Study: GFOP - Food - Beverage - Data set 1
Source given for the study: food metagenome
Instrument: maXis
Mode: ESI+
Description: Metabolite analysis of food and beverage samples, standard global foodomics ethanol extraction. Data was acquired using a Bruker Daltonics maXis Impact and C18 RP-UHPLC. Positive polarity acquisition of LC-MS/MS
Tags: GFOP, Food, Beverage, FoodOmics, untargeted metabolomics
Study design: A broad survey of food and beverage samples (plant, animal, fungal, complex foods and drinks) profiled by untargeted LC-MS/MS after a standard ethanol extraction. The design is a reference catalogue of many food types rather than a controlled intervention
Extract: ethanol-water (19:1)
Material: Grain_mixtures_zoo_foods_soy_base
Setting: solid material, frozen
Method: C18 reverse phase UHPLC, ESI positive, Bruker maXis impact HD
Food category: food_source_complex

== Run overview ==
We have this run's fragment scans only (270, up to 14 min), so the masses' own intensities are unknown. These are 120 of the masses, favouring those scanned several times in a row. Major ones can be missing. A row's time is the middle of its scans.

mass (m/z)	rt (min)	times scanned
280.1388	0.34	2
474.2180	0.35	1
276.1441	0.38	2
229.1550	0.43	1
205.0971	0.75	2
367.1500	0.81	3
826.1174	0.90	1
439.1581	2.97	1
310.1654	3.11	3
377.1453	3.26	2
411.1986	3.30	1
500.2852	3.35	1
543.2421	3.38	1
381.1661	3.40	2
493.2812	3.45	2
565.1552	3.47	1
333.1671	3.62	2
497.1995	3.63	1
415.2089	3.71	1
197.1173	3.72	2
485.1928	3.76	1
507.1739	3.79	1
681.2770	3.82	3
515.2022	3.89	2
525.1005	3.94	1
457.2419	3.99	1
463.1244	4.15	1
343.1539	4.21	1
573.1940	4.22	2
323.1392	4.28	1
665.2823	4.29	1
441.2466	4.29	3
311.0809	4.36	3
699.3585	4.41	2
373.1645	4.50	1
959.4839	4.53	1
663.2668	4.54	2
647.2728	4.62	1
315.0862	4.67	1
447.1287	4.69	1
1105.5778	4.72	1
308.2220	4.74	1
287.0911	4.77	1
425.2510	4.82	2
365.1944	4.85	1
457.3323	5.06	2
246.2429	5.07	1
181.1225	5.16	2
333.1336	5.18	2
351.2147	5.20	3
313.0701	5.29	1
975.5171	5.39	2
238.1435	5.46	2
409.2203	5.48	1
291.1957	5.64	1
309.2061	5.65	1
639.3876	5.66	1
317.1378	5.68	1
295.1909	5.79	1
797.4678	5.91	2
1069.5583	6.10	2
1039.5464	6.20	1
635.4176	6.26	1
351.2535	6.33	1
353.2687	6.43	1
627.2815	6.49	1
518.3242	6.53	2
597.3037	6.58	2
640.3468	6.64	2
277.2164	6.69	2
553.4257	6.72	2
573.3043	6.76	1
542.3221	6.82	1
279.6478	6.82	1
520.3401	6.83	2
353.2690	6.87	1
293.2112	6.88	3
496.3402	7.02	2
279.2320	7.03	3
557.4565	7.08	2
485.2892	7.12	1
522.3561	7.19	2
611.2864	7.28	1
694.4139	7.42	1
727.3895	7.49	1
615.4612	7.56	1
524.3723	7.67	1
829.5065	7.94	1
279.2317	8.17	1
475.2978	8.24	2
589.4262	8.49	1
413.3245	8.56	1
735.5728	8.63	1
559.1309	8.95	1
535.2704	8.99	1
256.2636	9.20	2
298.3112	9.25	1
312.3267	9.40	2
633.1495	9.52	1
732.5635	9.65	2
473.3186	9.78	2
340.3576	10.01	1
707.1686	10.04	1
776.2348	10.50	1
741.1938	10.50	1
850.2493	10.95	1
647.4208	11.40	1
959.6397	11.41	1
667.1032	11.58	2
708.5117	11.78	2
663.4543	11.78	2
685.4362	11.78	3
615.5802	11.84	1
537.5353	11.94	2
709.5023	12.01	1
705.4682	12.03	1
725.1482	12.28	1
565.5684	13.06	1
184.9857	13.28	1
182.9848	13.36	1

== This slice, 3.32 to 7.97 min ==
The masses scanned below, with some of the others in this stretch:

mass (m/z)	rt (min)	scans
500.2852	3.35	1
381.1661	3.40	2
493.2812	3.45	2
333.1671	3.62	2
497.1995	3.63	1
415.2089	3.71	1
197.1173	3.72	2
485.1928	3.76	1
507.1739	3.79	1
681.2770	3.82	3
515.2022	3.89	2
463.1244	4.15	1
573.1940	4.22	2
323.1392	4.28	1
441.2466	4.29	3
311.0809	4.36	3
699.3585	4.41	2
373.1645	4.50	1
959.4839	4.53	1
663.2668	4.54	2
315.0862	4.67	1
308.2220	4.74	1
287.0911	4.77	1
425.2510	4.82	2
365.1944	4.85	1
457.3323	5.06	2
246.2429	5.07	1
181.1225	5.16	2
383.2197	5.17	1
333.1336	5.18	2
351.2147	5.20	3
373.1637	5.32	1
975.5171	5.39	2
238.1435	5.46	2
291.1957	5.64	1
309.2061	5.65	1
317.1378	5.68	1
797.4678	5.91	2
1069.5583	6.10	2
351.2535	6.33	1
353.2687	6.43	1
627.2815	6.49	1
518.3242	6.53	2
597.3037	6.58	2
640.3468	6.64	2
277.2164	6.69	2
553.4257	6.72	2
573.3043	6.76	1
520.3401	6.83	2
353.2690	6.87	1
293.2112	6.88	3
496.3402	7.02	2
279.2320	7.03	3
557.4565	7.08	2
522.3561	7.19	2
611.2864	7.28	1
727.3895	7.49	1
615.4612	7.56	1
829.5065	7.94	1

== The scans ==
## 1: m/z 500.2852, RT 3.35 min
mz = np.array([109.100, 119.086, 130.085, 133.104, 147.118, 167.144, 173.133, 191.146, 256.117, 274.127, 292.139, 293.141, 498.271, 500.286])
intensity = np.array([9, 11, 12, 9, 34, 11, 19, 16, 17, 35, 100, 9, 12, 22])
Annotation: Fragments with one fitting formula: 173.133 C13H17+, 167.144 C11H19O+, 119.086 C9H11+. Formula: undetermined. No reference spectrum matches.

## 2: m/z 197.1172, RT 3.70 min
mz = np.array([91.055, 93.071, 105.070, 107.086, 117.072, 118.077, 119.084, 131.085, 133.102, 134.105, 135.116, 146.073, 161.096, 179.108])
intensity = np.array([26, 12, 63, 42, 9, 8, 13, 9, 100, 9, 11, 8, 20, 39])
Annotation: Putatively Loliolide (C11H16O3, [M+H]+): CC1(C)CC(O)CC2(C)OC(=O)C=C12. (Benzofurans).
Peak formulas, by exact mass: 91.055 = C7H7+ | 105.070 = C8H9+ loss of C3H8O3 | 107.086 = C8H11+ loss of C3H6O3 | 131.085 = C10H11+ | 133.102 = C10H13+ loss of CH2O2 + H2O | 135.116 = C10H15+ loss of CH2O3 | 161.096 = C11H13O+ loss of 2 H2O | 179.108 = C11H15O2+ loss of H2O

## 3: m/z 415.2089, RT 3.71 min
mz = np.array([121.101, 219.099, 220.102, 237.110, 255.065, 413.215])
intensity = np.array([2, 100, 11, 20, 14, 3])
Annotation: Elutes with scan 2, and the two masses fit one molecule, C11H16O3, as [M+H]+ there and [2M+Na]+ here. That would make the ion C22H32NaO6+.
Peak formulas, by exact mass: 219.099 = C11H16NaO3+ | 237.110 = C11H18NaO4+

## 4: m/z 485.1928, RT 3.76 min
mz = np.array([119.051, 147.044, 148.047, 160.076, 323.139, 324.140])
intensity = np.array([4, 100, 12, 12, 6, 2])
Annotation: Likely formula C25H28N2O8 ([M+H]+, ion C25H29N2O8+). (p = 0.99). Likely class: Organooxygen compounds.
Candidates for C25H28N2O8 [M+H]+, with the chance of each: O=C(C=Cc1ccc(O)cc1)NCCc1c[nH]c2ccc(OC3OC(CO)C(O)C(O)C3O)cc12 (27%) | O=C(C=Cc1ccc(OC2OC(CO)C(O)C(O)C2O)cc1)NCCc1c[nH]c2ccc(O)cc12 (in silico) (6%) | none of these (67%)
Peak formulas, by exact mass: 147.044 = C9H7O2+ | 160.076 = C10H10NO+ | 323.139 = C19H19N2O3+

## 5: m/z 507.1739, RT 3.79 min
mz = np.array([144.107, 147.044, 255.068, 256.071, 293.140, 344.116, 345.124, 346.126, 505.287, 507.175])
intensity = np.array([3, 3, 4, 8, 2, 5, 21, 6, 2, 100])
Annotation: Comes out with scan 4, and together they fit one molecule, C25H28N2O8, as [M+H]+ there and [M+Na]+ here. The ion is then C25H28N2NaO8+.
Peak formulas, by exact mass: 147.044 = C9H7O2+ | 256.071 = C13H13NaO4+• | 293.140 = C19H19NO2+• | 345.124 = C21H17N2O3+ | 507.175 = precursor

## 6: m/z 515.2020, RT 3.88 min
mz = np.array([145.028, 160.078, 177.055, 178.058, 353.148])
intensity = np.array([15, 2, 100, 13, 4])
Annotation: Ion formula C26H31N2O9+; adduct and structure open. (p = 0.94).
Peak formulas, by exact mass: 145.028 = C9H5O2+ | 177.055 = C10H9O3+

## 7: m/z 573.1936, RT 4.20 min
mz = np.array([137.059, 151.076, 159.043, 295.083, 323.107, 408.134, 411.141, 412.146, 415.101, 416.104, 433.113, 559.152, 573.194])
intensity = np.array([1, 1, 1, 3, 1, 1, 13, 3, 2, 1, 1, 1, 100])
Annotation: Best ion formula, uncertain: C27H34NaO12+. A better scan would help confirm this. (p = 0.71).
Peak formulas, by exact mass: 137.059 = C8H9O2+ | 151.076 = C9H11O2+ | 411.141 = C21H24NaO7+ | 415.101 = C19H20NaO9+ | 433.113 = C21H21O10+ | 573.194 = precursor

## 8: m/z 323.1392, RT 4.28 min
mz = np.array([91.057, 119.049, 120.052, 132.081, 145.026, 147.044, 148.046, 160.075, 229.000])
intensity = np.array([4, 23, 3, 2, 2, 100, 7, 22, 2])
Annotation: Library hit: N-(p-Coumaroyl) serotonin; C19H18N2O3; [M+H]+; O=C(C=Cc1ccc(O)cc1)NCCc1c[nH]c2ccc(O)cc12. Belongs to Organoheterocyclic compounds / Indoles and derivatives.
Peak formulas, by exact mass: 119.049 = C8H7O+ | 132.081 = C9H10N+ | 147.044 = C9H7O2+ coumaroyl acylium | 160.075 = C10H10NO+

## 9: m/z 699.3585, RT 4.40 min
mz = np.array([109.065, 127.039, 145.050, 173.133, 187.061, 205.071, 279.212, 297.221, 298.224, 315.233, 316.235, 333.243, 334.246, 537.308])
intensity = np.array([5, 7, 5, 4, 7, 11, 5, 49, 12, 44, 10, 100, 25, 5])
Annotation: Likely formula C35H54O14 ([M+H]+, ion C35H55O14+). (p = 0.97). Likely class: Steroids and steroid derivatives.
Candidates for C35H54O14 [M+H]+, with the chance of each: CC(=O)OCC1OC(OC(C)C2CC(O)C3C4CCC5=CC(=O)CCC5(C)C4CCC23C)C(O)C(O)C1OC1OC(CO)C(O)C(O)C1O (48%) | none of these (52%)
Peak formulas, by exact mass: 109.065 = C7H9O+ | 127.039 = C6H7O3+ | 145.050 = C6H9O4+ | 173.133 = C13H17+ | 187.061 = C8H11O5+ | 205.071 = C8H13O6+ | 279.212 = C21H27+ | 297.221 = C21H29O+ | 315.233 = C21H31O2+ | 333.243 = C21H33O3+ | 537.308 = C29H45O9+

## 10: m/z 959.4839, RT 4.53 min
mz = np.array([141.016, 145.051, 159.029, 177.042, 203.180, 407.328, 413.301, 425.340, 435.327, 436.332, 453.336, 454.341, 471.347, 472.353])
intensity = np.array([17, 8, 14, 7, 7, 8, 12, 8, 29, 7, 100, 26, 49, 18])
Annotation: [M+H]+ of C47H74O20; a weak lead is CC1(C)CCC2(C(=O)OC3OC(CO)C(O)C(O)C3O)CCC3(C)C(=CCC4C5(C)CC(O)C(OC6OC(C(=O)O)C(O)C(OC7OCC(O)C(O)C7O)C6O)C(C)(CO)C5CCC43C)C2C1 or something close to it. (p = 0.52).
Candidates for C47H74O20 [M+H]+, with the chance of each: CC1(C)CCC2(C(=O)OC3OC(CO)C(O)C(O)C3O)CCC3(C)C(=CCC4C5(C)CC(O)C(OC6OC(C(=O)O)C(O)C(OC7OCC(O)C(O)C7O)C6O)C(C)(CO)C5CCC43C)C2C1 (10%) | none of these (90%)
Peak formulas, by exact mass: 159.029 = C6H7O5+ | 203.180 = C15H23+ | 435.327 = C30H43O2+ | 453.336 = C30H45O3+ | 471.347 = C30H47O4+

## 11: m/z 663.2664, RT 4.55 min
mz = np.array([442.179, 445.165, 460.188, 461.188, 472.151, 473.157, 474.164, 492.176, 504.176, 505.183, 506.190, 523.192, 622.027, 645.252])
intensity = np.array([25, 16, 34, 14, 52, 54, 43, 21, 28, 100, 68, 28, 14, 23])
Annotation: Best ion formula, uncertain: C34H39N4O10+. (p = 0.50).
Peak formulas, by exact mass: 442.179 = C28H26O5+• | 445.165 = C27H25O6+ | 460.188 = C26H26N3O5+ | 472.151 = C26H22N3O6+ | 473.157 = C23H25N2O9+ | 474.164 = C23H26N2O9+• | 492.176 = C26H26N3O7+ | 504.176 = C27H26N3O7+ | 505.183 = C24H29N2O10+ | 506.190 = C24H30N2O10+•

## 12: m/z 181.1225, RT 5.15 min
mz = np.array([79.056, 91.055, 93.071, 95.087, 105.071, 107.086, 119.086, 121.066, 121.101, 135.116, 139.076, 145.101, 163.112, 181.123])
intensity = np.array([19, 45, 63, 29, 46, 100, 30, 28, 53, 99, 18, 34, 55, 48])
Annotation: [M+H]+ of C11H16O2, probably Dihydroactinidiolide, CC1(C)CCCC2(C)OC(=O)C=C12. (p = 0.81). Likely class: Benzofurans.
Candidates for C11H16O2 [M+H]+, with the chance of each: Dihydroactinidiolide, CC1(C)CCCC2(C)OC(=O)C=C12 (81%) | none of these (19%)
Peak formulas, by exact mass: 91.055 = C7H7+ loss of C4H10O2 | 95.087 = C7H11+ loss of C4H6O2 | 107.086 = C8H11+ loss of C3H6O2 | 119.086 = C9H11+ loss of C2H6O2 | 121.066 = C8H9O+ loss of C3H8O | 121.101 = C9H13+ loss of C2H4O2 | 135.116 = C10H15+ loss of CH2O2 | 139.076 = C8H11O2+ loss of C3H6 | 145.101 = C11H13+ loss of 2 H2O | 163.112 = C11H15O+ loss of H2O | 181.123 = precursor

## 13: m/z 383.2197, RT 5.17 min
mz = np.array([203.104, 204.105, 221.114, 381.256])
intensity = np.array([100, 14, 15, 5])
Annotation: Comes out with scan 12, and together they fit one molecule, C11H16O2, as [M+H]+ there and [2M+Na]+ here. So this ion is probably C22H32NaO4+.
Peak formulas, by exact mass: 203.104 = C11H16NaO2+

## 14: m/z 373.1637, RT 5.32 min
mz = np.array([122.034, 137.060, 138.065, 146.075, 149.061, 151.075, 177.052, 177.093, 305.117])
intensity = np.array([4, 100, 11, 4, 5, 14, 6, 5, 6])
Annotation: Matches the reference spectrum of arctigenin. Formula C21H24O6, ion [M+H]+, structure COc1cc(CC2C(=O)OCC2Cc2ccc(OC)c(OC)c2)ccc1O. Class: Lignans, neolignans and related compounds > Furanoid lignans.
Peak formulas, by exact mass: 137.060 = C8H9O2+ | 149.061 = C9H9O2+ | 151.075 = C9H11O2+ | 305.117 = C20H17O3+

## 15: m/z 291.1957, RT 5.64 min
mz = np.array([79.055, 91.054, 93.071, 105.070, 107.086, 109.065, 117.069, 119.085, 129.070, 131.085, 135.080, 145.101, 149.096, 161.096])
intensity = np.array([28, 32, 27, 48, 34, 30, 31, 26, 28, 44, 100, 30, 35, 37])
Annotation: Ion formula C18H27O3+; adduct and structure open. (p = 1.00).
Peak formulas, by exact mass: 91.054 = C7H7+ | 93.071 = C7H9+ | 105.070 = C8H9+ | 107.086 = C8H11+ | 109.065 = C7H9O+ | 117.069 = C9H9+ | 119.085 = C9H11+ | 129.070 = C10H9+ | 131.085 = C10H11+ | 135.080 = C9H11O+ | 145.101 = C11H13+ | 149.096 = C10H13O+ | 161.096 = C11H13O+

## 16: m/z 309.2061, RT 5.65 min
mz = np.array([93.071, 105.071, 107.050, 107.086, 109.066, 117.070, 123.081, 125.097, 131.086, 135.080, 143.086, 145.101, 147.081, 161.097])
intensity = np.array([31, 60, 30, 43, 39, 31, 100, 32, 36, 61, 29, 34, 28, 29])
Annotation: Ion formula C18H29O4+; adduct and structure open. (p = 1.00).
Peak formulas, by exact mass: 93.071 = C7H9+ | 105.071 = C8H9+ | 107.050 = C7H7O+ | 107.086 = C8H11+ | 109.066 = C7H9O+ | 117.070 = C9H9+ | 123.081 = C8H11O+ | 131.086 = C10H11+ | 135.080 = C9H11O+ | 143.086 = C11H11+ | 145.101 = C11H13+ | 147.081 = C10H11O+ | 161.097 = C11H13O+

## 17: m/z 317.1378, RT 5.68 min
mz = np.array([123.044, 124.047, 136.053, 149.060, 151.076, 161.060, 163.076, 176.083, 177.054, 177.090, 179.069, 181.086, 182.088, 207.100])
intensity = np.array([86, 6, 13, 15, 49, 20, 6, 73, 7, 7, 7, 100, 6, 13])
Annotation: Likely formula C18H20O5 ([M+H]+, ion C18H21O5+). (p = 1.00).
Candidates for C18H20O5 [M+H]+, with the chance of each: 7-Hydroxy-2',4',5'-trimethoxyisoflavan, COc1cc(OC)c(C2COc3cc(O)ccc3C2)cc1OC (36%) | COc1ccc(C2COc3cc(O)ccc3C2)c(OC)c1OC (15%) | none of these (49%)
Peak formulas, by exact mass: 123.044 = C7H7O2+ | 136.053 = C8H8O2+• | 149.060 = C9H9O2+ | 151.076 = C9H11O2+ | 161.060 = C10H9O2+ | 163.076 = C10H11O2+ | 176.083 = C11H12O2+• | 177.054 = C10H9O3+ | 181.086 = C10H13O3+

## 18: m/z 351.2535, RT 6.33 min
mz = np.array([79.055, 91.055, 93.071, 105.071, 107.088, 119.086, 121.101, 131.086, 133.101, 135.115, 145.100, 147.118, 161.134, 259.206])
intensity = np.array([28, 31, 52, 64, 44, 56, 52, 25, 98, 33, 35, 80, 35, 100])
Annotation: Likely formula C21H34O4 ([M+H]+, ion C21H35O4+). (p = 0.92).
Peak formulas, by exact mass: 79.055 = C6H7+ | 91.055 = C7H7+ | 93.071 = C7H9+ | 105.071 = C8H9+ | 119.086 = C9H11+ | 121.101 = C9H13+ | 131.086 = C10H11+ | 133.101 = C10H13+ | 147.118 = C11H15+ | 259.206 = C18H27O+ loss of C3H8O3

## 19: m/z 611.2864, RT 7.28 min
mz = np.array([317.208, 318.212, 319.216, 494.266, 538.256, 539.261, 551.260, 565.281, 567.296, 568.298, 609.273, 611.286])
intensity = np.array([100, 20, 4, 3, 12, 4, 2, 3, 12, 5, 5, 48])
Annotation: Best ion formula, uncertain: C35H39N4O6+. (p = 0.89). Likely class: Tetrapyrroles and derivatives.
Candidates for C35H38N4O6 [M+H]+, with the chance of each: CCC1c2cc3[nH]c4c(c3C)C(=O)C(C(=O)O)c4c3nc(cc4[nH]c(cc(n2)C1C)c(C(C)=O)c4C)C(C)C3CCC(=O)OC (8%) | C=Cc1c(C)c2cc3nc(c(CC(=O)OC)c4nc(cc5[nH]c(cc1[nH]2)c(C)c5CC)C(C)=C4C(=O)O)C(CCC(=O)O)C3C (7%) | C=CC1=C(C)C(C=c2[nH]c(=Cc3[nH]c(C=C4NC(=O)C(C)=C4C=C)c(C)c3CCC(=O)OC)c(CCC(=O)OC)c2C)=NC1=O (6%) | none of these (79%)
Peak formulas, by exact mass: 317.208 = C15H29N2O5+ | 567.296 = C34H39N4O4+ loss of CO2 | 611.286 = precursor

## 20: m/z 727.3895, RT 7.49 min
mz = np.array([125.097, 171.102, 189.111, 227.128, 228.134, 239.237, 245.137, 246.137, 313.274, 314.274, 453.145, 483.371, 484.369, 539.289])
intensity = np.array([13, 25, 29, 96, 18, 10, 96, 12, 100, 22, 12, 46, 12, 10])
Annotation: A weak lead: SQDG 25:1;O2, C34H62O14S, [M+H]+. (p = 0.53).
Peak formulas, by exact mass: 125.097 = C8H13O+ | 171.102 = C9H15O3+ | 227.128 = C12H19O4+ | 239.237 = C16H31O+ | 313.274 = C19H37O3+ | 453.145 = C18H29O11S+ | 539.289 = C25H47O10S+

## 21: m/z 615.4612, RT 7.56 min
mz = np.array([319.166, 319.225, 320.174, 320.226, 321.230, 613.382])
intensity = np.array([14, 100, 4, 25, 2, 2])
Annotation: Ion formula C36H64NaO6+; adduct and structure open. (p = 0.96). Likely class: Fatty Acyls.
Peak formulas, by exact mass: 319.225 = C18H32NaO3+

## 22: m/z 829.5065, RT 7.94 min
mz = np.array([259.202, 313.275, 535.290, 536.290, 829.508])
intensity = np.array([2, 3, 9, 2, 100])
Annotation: Best ion formula, uncertain: C45H74NaO12+. (p = 0.63)

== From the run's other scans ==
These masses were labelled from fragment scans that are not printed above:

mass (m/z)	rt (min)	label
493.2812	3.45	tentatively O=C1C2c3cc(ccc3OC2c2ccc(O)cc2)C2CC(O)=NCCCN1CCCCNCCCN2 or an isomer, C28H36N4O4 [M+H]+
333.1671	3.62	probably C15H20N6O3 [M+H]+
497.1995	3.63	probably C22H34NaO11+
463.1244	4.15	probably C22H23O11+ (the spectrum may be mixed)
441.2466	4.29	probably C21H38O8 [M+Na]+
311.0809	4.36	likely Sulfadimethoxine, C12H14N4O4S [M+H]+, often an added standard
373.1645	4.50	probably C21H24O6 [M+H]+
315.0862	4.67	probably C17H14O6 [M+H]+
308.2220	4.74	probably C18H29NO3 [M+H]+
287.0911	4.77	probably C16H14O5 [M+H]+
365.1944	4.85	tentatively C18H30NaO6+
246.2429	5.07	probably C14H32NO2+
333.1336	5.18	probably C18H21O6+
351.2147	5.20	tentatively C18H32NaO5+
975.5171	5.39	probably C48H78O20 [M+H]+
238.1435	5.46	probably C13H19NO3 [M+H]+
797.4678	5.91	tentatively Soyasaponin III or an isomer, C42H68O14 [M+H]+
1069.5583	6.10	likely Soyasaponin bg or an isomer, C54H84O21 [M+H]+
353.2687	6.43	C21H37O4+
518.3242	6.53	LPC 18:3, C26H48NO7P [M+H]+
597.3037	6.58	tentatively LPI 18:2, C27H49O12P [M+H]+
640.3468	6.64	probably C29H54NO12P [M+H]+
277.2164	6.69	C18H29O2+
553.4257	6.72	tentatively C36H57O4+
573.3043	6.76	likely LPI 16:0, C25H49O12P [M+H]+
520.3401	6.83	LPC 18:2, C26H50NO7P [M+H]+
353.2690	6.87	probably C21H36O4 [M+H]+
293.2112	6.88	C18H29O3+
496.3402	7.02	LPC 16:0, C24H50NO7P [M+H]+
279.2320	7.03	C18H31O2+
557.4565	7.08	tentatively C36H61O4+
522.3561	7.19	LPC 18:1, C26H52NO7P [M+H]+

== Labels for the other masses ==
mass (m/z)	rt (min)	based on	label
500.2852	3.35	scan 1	unassigned
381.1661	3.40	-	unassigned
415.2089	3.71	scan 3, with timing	probably [2M+Na]+ of the molecule that gives 197.1173 (putatively Loliolide)
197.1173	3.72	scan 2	putatively Loliolide, C11H16O3 [M+H]+
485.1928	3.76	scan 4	probably C25H28N2O8 [M+H]+
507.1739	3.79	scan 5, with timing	probably [M+Na]+ of the molecule that gives 485.1928 (C25H28N2O8)
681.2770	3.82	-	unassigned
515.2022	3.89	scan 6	C26H31N2O9+
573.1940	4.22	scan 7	tentatively C27H34NaO12+
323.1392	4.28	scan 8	putatively N-(p-Coumaroyl) serotonin, C19H18N2O3 [M+H]+
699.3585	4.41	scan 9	probably C35H54O14 [M+H]+
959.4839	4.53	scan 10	tentatively CC1(C)CCC2(C(=O)OC3OC(CO)C(O)C(O)C3O)CCC3(C)C(=CCC4C5(C)CC(O)C(OC6OC(C(=O)O)C(O)C(OC7OCC(O)C(O)C7O)C6O)C(C)(CO)C5CCC43C)C2C1 or an isomer, C47H74O20 [M+H]+
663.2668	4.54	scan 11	tentatively C34H39N4O10+
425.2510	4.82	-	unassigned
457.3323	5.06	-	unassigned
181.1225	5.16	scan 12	likely Dihydroactinidiolide, C11H16O2 [M+H]+
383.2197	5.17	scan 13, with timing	probably [2M+Na]+ of the molecule that gives 181.1225 (likely Dihydroactinidiolide)
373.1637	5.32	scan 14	putatively arctigenin, C21H24O6 [M+H]+
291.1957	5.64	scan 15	C18H27O3+
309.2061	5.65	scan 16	C18H29O4+
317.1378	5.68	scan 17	probably C18H20O5 [M+H]+
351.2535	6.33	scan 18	probably C21H34O4 [M+H]+
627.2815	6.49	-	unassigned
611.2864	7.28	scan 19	tentatively C35H39N4O6+
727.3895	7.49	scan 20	tentatively SQDG 25:1;O2, C34H62O14S [M+H]+
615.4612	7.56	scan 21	C36H64NaO6+
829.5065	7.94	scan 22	tentatively C45H74NaO12+

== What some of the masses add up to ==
- At 3.72 min, 2 masses probably come from one molecule, putatively Loliolide (C11H16O3): 197.1173 [M+H]+ and 415.2089 [2M+Na]+.
- At 3.76 min, 2 masses probably come from one molecule, C25H28N2O8: 485.1928 [M+H]+ and 507.1739 [M+Na]+.
- At 5.16 min, 2 masses probably come from one molecule, likely Dihydroactinidiolide (C11H16O2): 181.1225 [M+H]+ and 383.2197 [2M+Na]+.